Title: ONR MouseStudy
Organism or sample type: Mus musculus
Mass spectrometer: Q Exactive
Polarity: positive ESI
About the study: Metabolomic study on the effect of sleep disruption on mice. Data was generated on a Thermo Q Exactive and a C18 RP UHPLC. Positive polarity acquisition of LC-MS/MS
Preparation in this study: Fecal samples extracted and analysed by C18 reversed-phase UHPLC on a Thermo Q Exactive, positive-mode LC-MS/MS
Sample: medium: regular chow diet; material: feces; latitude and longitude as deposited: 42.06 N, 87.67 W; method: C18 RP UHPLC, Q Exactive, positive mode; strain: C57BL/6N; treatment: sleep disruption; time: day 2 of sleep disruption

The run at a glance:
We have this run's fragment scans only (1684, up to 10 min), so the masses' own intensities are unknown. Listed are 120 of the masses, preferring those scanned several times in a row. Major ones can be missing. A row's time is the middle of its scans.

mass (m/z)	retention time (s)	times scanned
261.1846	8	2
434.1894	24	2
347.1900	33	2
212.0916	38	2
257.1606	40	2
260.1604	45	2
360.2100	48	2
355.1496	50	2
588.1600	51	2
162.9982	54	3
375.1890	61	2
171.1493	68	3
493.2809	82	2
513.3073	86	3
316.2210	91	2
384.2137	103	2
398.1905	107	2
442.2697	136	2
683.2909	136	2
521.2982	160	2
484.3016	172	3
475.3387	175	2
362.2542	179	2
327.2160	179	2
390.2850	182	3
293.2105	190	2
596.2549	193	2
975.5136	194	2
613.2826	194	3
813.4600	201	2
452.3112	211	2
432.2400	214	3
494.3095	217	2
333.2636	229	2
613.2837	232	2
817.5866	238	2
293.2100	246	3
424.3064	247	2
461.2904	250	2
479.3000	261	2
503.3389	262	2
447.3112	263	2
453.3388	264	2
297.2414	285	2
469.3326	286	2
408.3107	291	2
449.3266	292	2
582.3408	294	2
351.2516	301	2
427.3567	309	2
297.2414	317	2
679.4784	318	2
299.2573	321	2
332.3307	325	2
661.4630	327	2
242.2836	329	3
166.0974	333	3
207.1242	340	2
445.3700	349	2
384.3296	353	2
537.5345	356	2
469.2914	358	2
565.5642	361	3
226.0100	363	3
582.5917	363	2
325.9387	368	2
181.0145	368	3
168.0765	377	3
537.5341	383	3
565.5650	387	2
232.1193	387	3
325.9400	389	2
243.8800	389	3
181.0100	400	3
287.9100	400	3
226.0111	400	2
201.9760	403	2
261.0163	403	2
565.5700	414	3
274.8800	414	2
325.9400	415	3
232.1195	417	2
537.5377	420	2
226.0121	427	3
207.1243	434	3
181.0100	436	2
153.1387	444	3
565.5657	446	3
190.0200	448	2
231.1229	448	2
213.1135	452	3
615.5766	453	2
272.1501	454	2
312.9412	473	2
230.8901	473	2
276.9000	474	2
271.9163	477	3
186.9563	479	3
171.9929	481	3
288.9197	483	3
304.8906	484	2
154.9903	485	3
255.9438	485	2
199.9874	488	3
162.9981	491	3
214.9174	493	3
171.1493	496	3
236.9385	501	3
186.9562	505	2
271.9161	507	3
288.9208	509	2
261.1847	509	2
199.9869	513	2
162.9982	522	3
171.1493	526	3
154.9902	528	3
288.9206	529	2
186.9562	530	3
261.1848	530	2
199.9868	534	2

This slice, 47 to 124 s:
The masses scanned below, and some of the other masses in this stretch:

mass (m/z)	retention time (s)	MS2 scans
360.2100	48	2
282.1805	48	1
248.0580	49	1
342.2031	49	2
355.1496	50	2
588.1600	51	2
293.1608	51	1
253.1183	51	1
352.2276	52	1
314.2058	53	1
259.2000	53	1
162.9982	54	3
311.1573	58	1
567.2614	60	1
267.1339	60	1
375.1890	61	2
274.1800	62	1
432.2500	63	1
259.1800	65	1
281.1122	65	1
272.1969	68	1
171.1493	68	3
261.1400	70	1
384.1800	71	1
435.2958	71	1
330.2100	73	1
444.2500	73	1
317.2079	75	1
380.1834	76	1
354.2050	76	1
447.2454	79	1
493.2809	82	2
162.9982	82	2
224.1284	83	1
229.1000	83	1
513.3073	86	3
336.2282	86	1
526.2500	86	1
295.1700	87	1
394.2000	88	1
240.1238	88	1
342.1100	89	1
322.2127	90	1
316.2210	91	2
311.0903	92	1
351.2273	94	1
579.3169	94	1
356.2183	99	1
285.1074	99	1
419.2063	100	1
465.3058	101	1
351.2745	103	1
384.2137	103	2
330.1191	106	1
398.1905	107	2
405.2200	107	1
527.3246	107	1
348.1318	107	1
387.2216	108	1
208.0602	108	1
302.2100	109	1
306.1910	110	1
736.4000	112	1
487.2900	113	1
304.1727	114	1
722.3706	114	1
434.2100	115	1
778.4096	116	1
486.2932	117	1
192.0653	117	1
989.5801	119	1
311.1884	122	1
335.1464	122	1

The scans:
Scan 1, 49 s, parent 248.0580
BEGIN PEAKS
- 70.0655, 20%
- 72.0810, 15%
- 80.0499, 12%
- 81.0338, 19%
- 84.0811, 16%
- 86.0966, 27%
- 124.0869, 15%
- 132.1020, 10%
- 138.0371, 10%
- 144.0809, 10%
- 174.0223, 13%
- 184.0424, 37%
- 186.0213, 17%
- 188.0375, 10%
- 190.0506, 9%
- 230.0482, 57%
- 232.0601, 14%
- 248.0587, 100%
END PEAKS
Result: Likely formula C9H13NO5S ([M+H]+, ion C9H14NO5S+).
Fragment ions:
- 70.0655 C4H8N+
- 72.0810 C4H10N+
- 80.0499 C5H6N+
- 81.0338 C5H5O+
- 84.0811 C5H10N+
- 86.0966 C5H12N+
- 132.1020 C6H14NO2+
- 138.0371 C7H8NS+
- 174.0223 C6H8NO3S+ (loss of C3H6O2)
- 184.0424 C8H10NO2S+ (loss of CH2O2 + H2O)
- 186.0213 C7H8NO3S+ (loss of C2H6O2)
- 188.0375 C7H10NO3S+ (loss of C2H4O2)
- 230.0482 C9H12NO4S+ (loss of H2O)
- 248.0587 precursor

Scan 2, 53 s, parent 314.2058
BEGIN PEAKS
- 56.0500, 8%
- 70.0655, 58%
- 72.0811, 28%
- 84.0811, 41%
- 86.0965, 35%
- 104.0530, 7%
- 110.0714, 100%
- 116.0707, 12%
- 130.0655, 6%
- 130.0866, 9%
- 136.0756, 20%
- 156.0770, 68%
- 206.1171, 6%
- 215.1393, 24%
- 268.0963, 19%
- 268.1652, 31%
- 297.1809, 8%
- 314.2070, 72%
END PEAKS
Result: Likely formula C15H27N3O4 ([M+H]+, ion C15H28N3O4+).
Fragment ions:
- 56.0500 C3H6N+
- 70.0655 C4H8N+
- 72.0811 C4H10N+
- 84.0811 C5H10N+
- 86.0965 C5H12N+
- 110.0714 C5H8N3+
- 116.0707 C5H10NO2+
- 130.0655 C9H8N+
- 130.0866 C6H12NO2+
- 136.0756 C8H10NO+
- 156.0770 C6H10N3O2+
- 206.1171 C12H16NO2+
- 215.1393 C10H19N2O3+ (loss of C5H9NO)
- 268.1652 C13H22N3O3+ (loss of C2H6O)
- 297.1809 C15H25N2O4+ (loss of NH3)
- 314.2070 precursor

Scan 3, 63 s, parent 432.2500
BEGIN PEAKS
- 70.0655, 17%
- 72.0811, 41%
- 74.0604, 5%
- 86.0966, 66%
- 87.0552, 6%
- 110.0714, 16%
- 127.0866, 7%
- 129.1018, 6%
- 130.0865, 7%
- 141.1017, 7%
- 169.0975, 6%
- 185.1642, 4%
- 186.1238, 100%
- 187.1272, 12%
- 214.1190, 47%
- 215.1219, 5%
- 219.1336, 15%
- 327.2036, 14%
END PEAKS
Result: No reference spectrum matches. Formula candidates: C23H34N3O5+ 0.14. By mass alone: 87.0552 C3H7N2O+, 86.0966 C5H12N+, 72.0811 C4H10N+, 70.0655 C4H8N+.

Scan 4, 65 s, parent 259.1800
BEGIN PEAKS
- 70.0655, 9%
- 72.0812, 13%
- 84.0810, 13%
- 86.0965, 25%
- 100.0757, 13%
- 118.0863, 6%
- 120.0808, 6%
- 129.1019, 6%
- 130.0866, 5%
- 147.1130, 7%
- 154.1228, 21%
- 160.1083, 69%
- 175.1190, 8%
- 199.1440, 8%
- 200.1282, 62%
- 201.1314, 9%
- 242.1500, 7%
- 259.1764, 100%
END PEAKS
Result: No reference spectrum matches. No formula scored well. By mass alone: 120.0808 C8H10N+, 86.0965 C5H12N+, 84.0810 C5H10N+, 72.0812 C4H10N+, 70.0655 C4H8N+.

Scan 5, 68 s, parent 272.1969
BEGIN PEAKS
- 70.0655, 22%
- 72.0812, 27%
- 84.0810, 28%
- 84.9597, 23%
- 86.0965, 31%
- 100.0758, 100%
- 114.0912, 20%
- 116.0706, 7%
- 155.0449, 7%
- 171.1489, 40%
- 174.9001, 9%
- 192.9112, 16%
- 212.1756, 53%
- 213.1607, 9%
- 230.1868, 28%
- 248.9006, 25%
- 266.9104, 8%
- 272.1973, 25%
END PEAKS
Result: Tentatively N-[4-[3-acetamidopropyl(acetyl)amino]butyl]acetamide, CC(=O)NCCCCN(CCCNC(C)=O)C(C)=O (C13H25N3O3, [M+H]+). Class: Carboxylic acids and derivatives.
Structure candidates for C13H25N3O3 [M+H]+, most likely first:
- N-[4-[3-acetamidopropyl(acetyl)amino]butyl]acetamide, CC(=O)NCCCCN(CCCNC(C)=O)C(C)=O: 55%
- other: 45%
Fragment ions:
- 70.0655 C4H8N+
- 72.0812 C4H10N+
- 84.0810 C5H10N+
- 86.0965 C5H12N+
- 100.0758 C5H10NO+
- 114.0912 C6H12NO+
- 116.0706 C5H10NO2+
- 171.1489 C9H19N2O+
- 212.1756 C11H22N3O+ (loss of C2H4O2)
- 213.1607 C11H21N2O2+ (loss of C2H5NO)
- 230.1868 C11H24N3O2+ (loss of C2H2O)
- 272.1973 precursor

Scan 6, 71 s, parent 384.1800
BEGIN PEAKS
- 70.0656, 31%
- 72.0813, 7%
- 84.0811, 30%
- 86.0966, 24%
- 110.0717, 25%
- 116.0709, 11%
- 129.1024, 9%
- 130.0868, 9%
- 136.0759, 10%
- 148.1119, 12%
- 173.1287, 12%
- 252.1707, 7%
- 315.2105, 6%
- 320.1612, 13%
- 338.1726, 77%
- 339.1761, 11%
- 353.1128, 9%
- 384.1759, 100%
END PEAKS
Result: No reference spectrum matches. Formula candidates: C14H30N3O7S+ 0.17. By mass alone: 148.1119 C10H14N+, 130.0868 C6H12NO2+, 116.0709 C5H10NO2+, 86.0966 C5H12N+, 84.0811 C5H10N+, 72.0813 C4H10N+, 70.0656 C4H8N+.

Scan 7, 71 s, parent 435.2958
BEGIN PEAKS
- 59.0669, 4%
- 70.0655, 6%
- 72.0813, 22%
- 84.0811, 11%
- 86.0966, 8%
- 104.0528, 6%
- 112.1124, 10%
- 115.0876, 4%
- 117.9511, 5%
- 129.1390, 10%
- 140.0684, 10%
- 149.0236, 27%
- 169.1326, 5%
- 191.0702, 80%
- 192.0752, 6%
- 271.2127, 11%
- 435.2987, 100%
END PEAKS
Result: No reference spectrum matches. Formula candidates: C23H39N4O4+ 0.19. By mass alone: 129.1390 C7H17N2+, 115.0876 C5H11N2O+, 112.1124 C7H14N+, 86.0966 C5H12N+, 84.0811 C5H10N+, 72.0813 C4H10N+, 70.0655 C4H8N+.

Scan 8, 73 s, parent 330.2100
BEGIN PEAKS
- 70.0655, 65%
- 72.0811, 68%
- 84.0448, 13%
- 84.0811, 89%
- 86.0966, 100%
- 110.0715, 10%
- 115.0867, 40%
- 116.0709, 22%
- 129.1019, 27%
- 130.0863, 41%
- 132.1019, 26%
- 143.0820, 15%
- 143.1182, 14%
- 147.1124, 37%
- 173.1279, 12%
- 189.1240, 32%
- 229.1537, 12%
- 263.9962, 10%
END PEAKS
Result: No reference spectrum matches. Formula candidates: C17H32NO3S+ 0.49. By mass alone: 147.1124 C6H15N2O2+, 116.0709 C5H10NO2+, 115.0867 C5H11N2O+, 86.0966 C5H12N+, 84.0811 C5H10N+, 84.0448 C4H6NO+, 72.0811 C4H10N+, 70.0655 C4H8N+.

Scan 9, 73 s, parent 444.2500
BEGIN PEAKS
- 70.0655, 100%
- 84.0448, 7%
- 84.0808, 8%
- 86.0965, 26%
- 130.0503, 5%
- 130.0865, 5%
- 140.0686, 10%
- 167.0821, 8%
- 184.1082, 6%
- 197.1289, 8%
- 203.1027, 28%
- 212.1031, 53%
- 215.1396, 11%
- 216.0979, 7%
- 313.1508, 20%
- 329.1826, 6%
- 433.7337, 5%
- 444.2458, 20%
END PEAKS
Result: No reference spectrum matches. No formula scored well. By mass alone: 130.0503 C5H8NO3+, 86.0965 C5H12N+, 84.0808 C5H10N+, 84.0448 C4H6NO+, 70.0655 C4H8N+.

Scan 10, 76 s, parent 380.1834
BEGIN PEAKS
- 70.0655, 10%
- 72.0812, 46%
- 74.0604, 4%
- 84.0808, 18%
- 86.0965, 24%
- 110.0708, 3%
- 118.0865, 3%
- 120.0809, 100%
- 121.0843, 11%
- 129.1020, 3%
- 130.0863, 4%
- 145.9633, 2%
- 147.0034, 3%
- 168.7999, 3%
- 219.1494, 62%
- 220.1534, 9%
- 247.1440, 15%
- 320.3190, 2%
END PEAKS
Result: [M+H]+ of C18H25N3O6; a weak lead is Val-Phe-Asp, CC(C)C(N)C(=O)NC(Cc1ccccc1)C(=O)NC(CC(=O)O)C(=O)O or something close to it. Class: Polypeptides.
Fragment ions:
- 70.0655 C4H8N+
- 72.0812 C4H10N+
- 84.0808 C5H10N+
- 86.0965 C5H12N+
- 120.0809 C8H10N+
- 219.1494 C13H19N2O+
- 247.1440 C14H19N2O2+

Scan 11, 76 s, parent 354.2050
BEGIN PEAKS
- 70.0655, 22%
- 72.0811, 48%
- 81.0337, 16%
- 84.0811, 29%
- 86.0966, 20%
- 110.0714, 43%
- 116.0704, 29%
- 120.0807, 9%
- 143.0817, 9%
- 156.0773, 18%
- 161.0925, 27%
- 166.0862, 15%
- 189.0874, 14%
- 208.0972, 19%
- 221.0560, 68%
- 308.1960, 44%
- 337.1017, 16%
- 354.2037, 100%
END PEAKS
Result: Ion formula probably C17H28N3O5+. This scan alone may not settle the call.
Fragment ions:
- 70.0655 C4H8N+
- 72.0811 C4H10N+
- 81.0337 C5H5O+
- 84.0811 C5H10N+
- 86.0966 C5H12N+
- 110.0714 C5H8N3+
- 116.0704 C5H10NO2+
- 120.0807 C8H10N+
- 143.0817 C6H11N2O2+
- 156.0773 C6H10N3O2+
- 161.0925 C6H13N2O3+
- 166.0862 C9H12NO2+
- 189.0874 C7H13N2O4+
- 208.0972 C11H14NO3+
- 308.1960 C16H26N3O3+ (loss of CH2O2)
- 354.2037 precursor

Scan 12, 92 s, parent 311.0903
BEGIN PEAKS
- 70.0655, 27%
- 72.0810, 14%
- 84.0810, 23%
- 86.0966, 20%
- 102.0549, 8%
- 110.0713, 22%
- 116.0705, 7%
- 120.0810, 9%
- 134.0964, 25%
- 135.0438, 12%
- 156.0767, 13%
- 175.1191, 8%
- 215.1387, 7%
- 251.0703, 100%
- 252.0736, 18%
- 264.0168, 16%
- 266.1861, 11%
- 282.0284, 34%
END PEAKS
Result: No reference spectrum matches. No formula scored well. Mass differences fit C2H4O2 to 251.0703. By mass alone: 134.0964 C9H12N+, 120.0810 C8H10N+, 116.0705 C5H10NO2+, 102.0549 C4H8NO2+, 86.0966 C5H12N+, 84.0810 C5H10N+, 72.0810 C4H10N+, 70.0655 C4H8N+.

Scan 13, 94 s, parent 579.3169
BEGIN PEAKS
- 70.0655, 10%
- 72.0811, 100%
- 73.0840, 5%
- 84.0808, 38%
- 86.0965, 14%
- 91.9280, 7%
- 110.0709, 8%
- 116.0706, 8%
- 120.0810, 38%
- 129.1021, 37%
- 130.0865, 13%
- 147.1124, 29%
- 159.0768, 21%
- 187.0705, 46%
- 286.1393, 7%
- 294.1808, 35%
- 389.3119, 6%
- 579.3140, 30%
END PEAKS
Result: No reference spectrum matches. No formula scored well. By mass alone: 147.1124 C6H15N2O2+, 120.0810 C8H10N+, 116.0706 C5H10NO2+, 86.0965 C5H12N+, 84.0808 C5H10N+, 72.0811 C4H10N+, 70.0655 C4H8N+.

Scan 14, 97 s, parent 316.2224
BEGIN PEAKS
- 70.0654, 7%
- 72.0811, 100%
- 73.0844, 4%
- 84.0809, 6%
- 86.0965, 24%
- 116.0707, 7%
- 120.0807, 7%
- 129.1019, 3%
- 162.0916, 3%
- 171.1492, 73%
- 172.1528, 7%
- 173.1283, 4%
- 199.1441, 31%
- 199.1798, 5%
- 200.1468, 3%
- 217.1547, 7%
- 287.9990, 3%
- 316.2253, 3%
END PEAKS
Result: [M+H]+ of C15H29N3O4; probably CC(C)C(N)C(=O)NC(C(=O)NC(C(=O)O)C(C)C)C(C)C or a near isomer. Class: Polypeptides.
Fragment ions:
- 70.0654 C4H8N+
- 72.0811 C4H10N+
- 84.0809 C5H10N+
- 86.0965 C5H12N+
- 116.0707 C5H10NO2+
- 120.0807 C8H10N+
- 171.1492 C9H19N2O+
- 199.1441 C10H19N2O2+
- 199.1798 C11H23N2O+
- 217.1547 C10H21N2O3+ (loss of C5H9NO)
- 316.2253 precursor

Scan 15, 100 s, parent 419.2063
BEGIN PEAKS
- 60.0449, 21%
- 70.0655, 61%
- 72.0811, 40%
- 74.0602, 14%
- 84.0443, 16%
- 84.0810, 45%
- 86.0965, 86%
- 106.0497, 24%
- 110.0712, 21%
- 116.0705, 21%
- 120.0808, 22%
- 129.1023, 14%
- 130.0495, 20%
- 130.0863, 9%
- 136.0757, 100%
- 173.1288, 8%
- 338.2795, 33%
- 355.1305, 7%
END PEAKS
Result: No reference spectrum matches. No formula scored well. By mass alone: 130.0495 C5H8NO3+, 120.0808 C8H10N+, 116.0705 C5H10NO2+, 106.0497 C3H8NO3+, 86.0965 C5H12N+, 84.0810 C5H10N+, 84.0443 C4H6NO+, 74.0602 C3H8NO+, 72.0811 C4H10N+, 70.0655 C4H8N+, 60.0449 C2H6NO+.

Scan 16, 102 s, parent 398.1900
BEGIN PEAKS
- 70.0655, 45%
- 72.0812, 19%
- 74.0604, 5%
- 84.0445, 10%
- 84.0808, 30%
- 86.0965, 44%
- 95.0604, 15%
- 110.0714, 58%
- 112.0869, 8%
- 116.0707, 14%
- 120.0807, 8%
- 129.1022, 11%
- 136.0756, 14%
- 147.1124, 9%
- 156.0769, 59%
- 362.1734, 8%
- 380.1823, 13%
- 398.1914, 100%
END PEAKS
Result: Ion formula probably C18H28N3O7+.
Fragment ions:
- 70.0655 C4H8N+
- 72.0812 C4H10N+
- 74.0604 C3H8NO+
- 84.0445 C4H6NO+
- 84.0808 C5H10N+
- 86.0965 C5H12N+
- 95.0604 C5H7N2+
- 110.0714 C5H8N3+
- 112.0869 C5H10N3+
- 116.0707 C5H10NO2+
- 120.0807 C8H10N+
- 129.1022 C6H13N2O+
- 136.0756 C8H10NO+
- 147.1124 C6H15N2O2+
- 156.0769 C6H10N3O2+
- 362.1734 C18H24N3O5+ (loss of 2 H2O)
- 380.1823 C18H26N3O6+ (loss of H2O)
- 398.1914 precursor

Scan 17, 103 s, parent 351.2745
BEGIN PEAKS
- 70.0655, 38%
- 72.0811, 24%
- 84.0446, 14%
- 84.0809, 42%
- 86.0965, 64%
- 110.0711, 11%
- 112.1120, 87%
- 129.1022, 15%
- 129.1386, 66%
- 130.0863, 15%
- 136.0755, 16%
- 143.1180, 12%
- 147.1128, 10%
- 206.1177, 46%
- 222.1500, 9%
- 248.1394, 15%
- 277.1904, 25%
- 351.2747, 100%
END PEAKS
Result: Ion formula probably C19H35N4O2+. This scan alone may not settle the call.
Structure candidates for C19H34N4O2 [M+H]+, most likely first:
- NCCCNCCCCNCCCNC(=O)CCc1ccc(O)cc1: 26%
- COc1ccc(CC(=O)NCCCNCCCCNCCCN)cc1: 5%
- other: 69%
Fragment ions:
- 70.0655 C4H8N+
- 72.0811 C4H10N+
- 84.0446 C4H6NO+
- 84.0809 C5H10N+
- 86.0965 C5H12N+
- 110.0711 C5H8N3+
- 112.1120 C7H14N+
- 129.1022 C6H13N2O+
- 129.1386 C7H17N2+
- 130.0863 C6H12NO2+
- 136.0755 C8H10NO+
- 143.1180 C7H15N2O+
- 147.1128 C6H15N2O2+
- 206.1177 C12H16NO2+
- 222.1500 C13H20NO2+
- 277.1904 C16H25N2O2+ (loss of C3H10N2)
- 351.2747 precursor

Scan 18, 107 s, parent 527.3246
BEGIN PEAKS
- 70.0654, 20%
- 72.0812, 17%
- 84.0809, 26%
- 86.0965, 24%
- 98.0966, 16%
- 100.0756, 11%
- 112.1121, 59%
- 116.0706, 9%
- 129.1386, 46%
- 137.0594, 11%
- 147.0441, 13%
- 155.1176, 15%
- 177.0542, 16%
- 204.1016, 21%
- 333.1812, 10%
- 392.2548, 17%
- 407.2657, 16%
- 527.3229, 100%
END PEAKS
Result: Ion formula probably C29H43N4O5+.
Fragment ions:
- 70.0654 C4H8N+
- 72.0812 C4H10N+
- 84.0809 C5H10N+
- 86.0965 C5H12N+
- 98.0966 C6H12N+
- 100.0756 C5H10NO+
- 112.1121 C7H14N+
- 116.0706 C5H10NO2+
- 129.1386 C7H17N2+
- 137.0594 C8H9O2+
- 147.0441 C9H7O2+
- 155.1176 C8H15N2O+
- 177.0542 C10H9O3+
- 204.1016 C12H14NO2+
- 333.1812 C18H25N2O4+
- 392.2548 C21H34N3O4+
- 407.2657 C21H35N4O4+
- 527.3229 precursor

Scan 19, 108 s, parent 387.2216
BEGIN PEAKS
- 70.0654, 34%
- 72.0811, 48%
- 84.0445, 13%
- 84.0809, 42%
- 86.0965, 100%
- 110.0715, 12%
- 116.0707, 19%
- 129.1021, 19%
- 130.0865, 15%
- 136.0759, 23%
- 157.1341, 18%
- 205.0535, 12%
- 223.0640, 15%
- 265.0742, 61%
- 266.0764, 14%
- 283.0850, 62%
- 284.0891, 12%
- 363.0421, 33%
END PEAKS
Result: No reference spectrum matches. No formula scored well. By mass alone: 157.1341 C8H17N2O+, 116.0707 C5H10NO2+, 86.0965 C5H12N+, 84.0809 C5H10N+, 84.0445 C4H6NO+, 72.0811 C4H10N+, 70.0654 C4H8N+.

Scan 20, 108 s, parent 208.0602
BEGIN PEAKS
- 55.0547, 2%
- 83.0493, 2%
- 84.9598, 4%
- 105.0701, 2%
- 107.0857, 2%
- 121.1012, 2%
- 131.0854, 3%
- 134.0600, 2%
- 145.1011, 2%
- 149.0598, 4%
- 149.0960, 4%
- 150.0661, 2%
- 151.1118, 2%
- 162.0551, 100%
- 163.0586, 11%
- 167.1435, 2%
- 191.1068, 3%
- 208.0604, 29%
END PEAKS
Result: Likely formula C10H9NO4 ([M+H]+, ion C10H10NO4+).
Fragment ions:
- 162.0551 C9H8NO2+ (loss of CH2O2)
- 208.0604 precursor

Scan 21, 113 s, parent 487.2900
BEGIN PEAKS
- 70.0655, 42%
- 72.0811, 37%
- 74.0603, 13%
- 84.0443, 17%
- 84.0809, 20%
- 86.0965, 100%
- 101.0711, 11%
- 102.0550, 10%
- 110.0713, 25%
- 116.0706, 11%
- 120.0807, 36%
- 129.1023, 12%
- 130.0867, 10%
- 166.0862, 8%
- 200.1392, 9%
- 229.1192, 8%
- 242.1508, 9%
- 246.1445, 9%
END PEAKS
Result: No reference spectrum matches. No formula scored well. By mass alone: 120.0807 C8H10N+, 116.0706 C5H10NO2+, 102.0550 C4H8NO2+, 101.0711 C4H9N2O+, 86.0965 C5H12N+, 84.0809 C5H10N+, 84.0443 C4H6NO+, 74.0603 C3H8NO+, 72.0811 C4H10N+, 70.0655 C4H8N+.

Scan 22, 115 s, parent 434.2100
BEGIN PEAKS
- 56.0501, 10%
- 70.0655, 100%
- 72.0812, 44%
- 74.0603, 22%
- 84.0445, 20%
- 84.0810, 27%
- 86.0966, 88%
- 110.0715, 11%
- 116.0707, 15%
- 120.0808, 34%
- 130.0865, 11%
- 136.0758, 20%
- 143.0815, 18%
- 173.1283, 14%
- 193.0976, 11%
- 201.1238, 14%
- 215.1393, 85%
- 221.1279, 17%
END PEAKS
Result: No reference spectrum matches. Formula candidates: C22H32N3O4S+ 0.14. By mass alone: 120.0808 C8H10N+, 116.0707 C5H10NO2+, 86.0966 C5H12N+, 84.0810 C5H10N+, 84.0445 C4H6NO+, 74.0603 C3H8NO+, 72.0812 C4H10N+, 70.0655 C4H8N+, 56.0501 C3H6N+.

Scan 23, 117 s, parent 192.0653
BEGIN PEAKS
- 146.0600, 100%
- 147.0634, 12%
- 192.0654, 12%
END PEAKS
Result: Tentatively 5-hydroxyindole-3-acetic acid, O=C(O)Cc1c[nH]c2ccc(O)cc12 (C10H9NO3, [M+H]+).
Structure candidates for C10H9NO3 [M+H]+, most likely first:
- 5-hydroxyindole-3-acetic acid, O=C(O)Cc1c[nH]c2ccc(O)cc12: 52%
- (2-oxo-2,3-dihydro-1H-indol-3-yl)acetic acid, O=C(O)CC1C(O)=Nc2ccccc21: 4%
- other: 44%
Fragment ions:
- 146.0600 C9H8NO+ (loss of CH2O2)
- 192.0654 precursor

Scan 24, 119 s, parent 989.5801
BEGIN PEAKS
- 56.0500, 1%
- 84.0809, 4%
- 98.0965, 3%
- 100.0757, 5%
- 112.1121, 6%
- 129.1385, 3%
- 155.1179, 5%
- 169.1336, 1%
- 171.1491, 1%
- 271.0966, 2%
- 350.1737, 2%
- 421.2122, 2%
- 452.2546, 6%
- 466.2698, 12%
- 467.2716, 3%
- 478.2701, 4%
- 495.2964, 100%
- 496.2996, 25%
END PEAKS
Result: Ion formula probably C56H77N8O8+.
Fragment ions:
- 100.0757 C5H10NO+
- 112.1121 C7H14N+
- 155.1179 C8H15N2O+

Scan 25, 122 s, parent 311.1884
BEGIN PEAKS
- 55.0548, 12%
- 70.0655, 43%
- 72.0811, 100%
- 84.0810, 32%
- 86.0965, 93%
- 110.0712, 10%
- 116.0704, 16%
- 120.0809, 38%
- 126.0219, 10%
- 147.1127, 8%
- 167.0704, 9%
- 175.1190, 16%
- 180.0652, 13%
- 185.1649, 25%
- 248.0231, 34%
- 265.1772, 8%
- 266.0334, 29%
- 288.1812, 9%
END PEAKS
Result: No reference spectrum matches. Formula candidates: C16H28N2O2P+ 0.16. By mass alone: 120.0809 C8H10N+, 86.0965 C5H12N+, 84.0810 C5H10N+, 72.0811 C4H10N+, 70.0655 C4H8N+, 55.0548 C4H7+.

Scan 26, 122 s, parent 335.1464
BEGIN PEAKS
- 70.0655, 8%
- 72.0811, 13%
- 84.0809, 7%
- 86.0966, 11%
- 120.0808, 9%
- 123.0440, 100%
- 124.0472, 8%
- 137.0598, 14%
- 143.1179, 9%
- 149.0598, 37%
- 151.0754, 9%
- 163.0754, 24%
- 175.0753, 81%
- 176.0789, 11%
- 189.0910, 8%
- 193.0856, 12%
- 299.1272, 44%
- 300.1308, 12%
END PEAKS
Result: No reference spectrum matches. No formula scored well. Mass differences fit 2 H2O to 299.1272. By mass alone: 120.0808 C8H10N+, 86.0966 C5H12N+, 84.0809 C5H10N+, 72.0811 C4H10N+, 70.0655 C4H8N+.

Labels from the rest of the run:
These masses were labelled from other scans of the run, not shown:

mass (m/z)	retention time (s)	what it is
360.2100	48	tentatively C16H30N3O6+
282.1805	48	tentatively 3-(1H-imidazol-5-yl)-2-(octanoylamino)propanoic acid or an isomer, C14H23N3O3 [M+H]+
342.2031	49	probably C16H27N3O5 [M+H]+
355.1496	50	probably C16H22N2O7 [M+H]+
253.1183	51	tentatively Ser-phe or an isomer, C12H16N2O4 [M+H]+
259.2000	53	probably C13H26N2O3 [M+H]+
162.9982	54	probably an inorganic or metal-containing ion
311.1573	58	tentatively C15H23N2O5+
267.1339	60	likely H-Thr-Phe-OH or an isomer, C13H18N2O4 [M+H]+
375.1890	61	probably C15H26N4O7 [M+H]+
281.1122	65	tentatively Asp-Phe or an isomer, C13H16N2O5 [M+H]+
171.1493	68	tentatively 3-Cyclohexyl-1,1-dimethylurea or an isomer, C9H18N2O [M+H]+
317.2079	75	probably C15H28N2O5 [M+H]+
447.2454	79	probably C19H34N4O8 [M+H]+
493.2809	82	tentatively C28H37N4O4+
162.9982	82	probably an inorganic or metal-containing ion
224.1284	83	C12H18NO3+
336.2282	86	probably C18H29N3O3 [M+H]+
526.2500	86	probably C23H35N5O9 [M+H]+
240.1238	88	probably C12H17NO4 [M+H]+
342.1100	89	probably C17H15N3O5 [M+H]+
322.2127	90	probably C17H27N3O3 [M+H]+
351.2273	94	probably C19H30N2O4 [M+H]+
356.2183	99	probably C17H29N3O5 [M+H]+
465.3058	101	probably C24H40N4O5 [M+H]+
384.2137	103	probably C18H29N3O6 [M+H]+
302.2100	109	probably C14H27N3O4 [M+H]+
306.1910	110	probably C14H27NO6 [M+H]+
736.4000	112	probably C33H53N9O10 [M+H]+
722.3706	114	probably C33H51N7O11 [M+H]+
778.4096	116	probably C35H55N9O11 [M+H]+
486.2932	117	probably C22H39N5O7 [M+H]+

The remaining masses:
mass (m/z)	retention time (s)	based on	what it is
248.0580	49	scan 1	probably C9H13NO5S [M+H]+
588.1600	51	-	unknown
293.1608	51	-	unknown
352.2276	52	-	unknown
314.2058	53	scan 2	probably C15H27N3O4 [M+H]+
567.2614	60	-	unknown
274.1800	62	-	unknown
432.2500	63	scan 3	unknown
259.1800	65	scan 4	unknown
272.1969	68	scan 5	tentatively N-[4-[3-acetamidopropyl(acetyl)amino]butyl]acetamide, C13H25N3O3 [M+H]+
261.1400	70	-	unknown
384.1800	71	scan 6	unknown
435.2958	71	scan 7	unknown
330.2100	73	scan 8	unknown
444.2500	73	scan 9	unknown
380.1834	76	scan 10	tentatively Val-Phe-Asp or an isomer, C18H25N3O6 [M+H]+
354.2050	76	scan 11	tentatively C17H28N3O5+
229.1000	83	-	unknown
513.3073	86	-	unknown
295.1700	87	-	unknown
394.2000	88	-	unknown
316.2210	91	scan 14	likely CC(C)C(N)C(=O)NC(C(=O)NC(C(=O)O)C(C)C)C(C)C or an isomer, C15H29N3O4 [M+H]+
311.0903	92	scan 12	unknown
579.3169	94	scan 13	unknown
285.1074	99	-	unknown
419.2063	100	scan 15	unknown
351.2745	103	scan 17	tentatively C19H35N4O2+
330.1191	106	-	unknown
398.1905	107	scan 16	tentatively C18H28N3O7+
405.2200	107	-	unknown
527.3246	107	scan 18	tentatively C29H43N4O5+
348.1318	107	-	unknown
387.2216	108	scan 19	unknown
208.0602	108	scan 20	probably C10H9NO4 [M+H]+
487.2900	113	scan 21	unknown
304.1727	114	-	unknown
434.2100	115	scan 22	unknown
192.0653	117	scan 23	tentatively 5-hydroxyindole-3-acetic acid, C10H9NO3 [M+H]+
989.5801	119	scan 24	tentatively C56H77N8O8+
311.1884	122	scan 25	unknown
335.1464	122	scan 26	unknown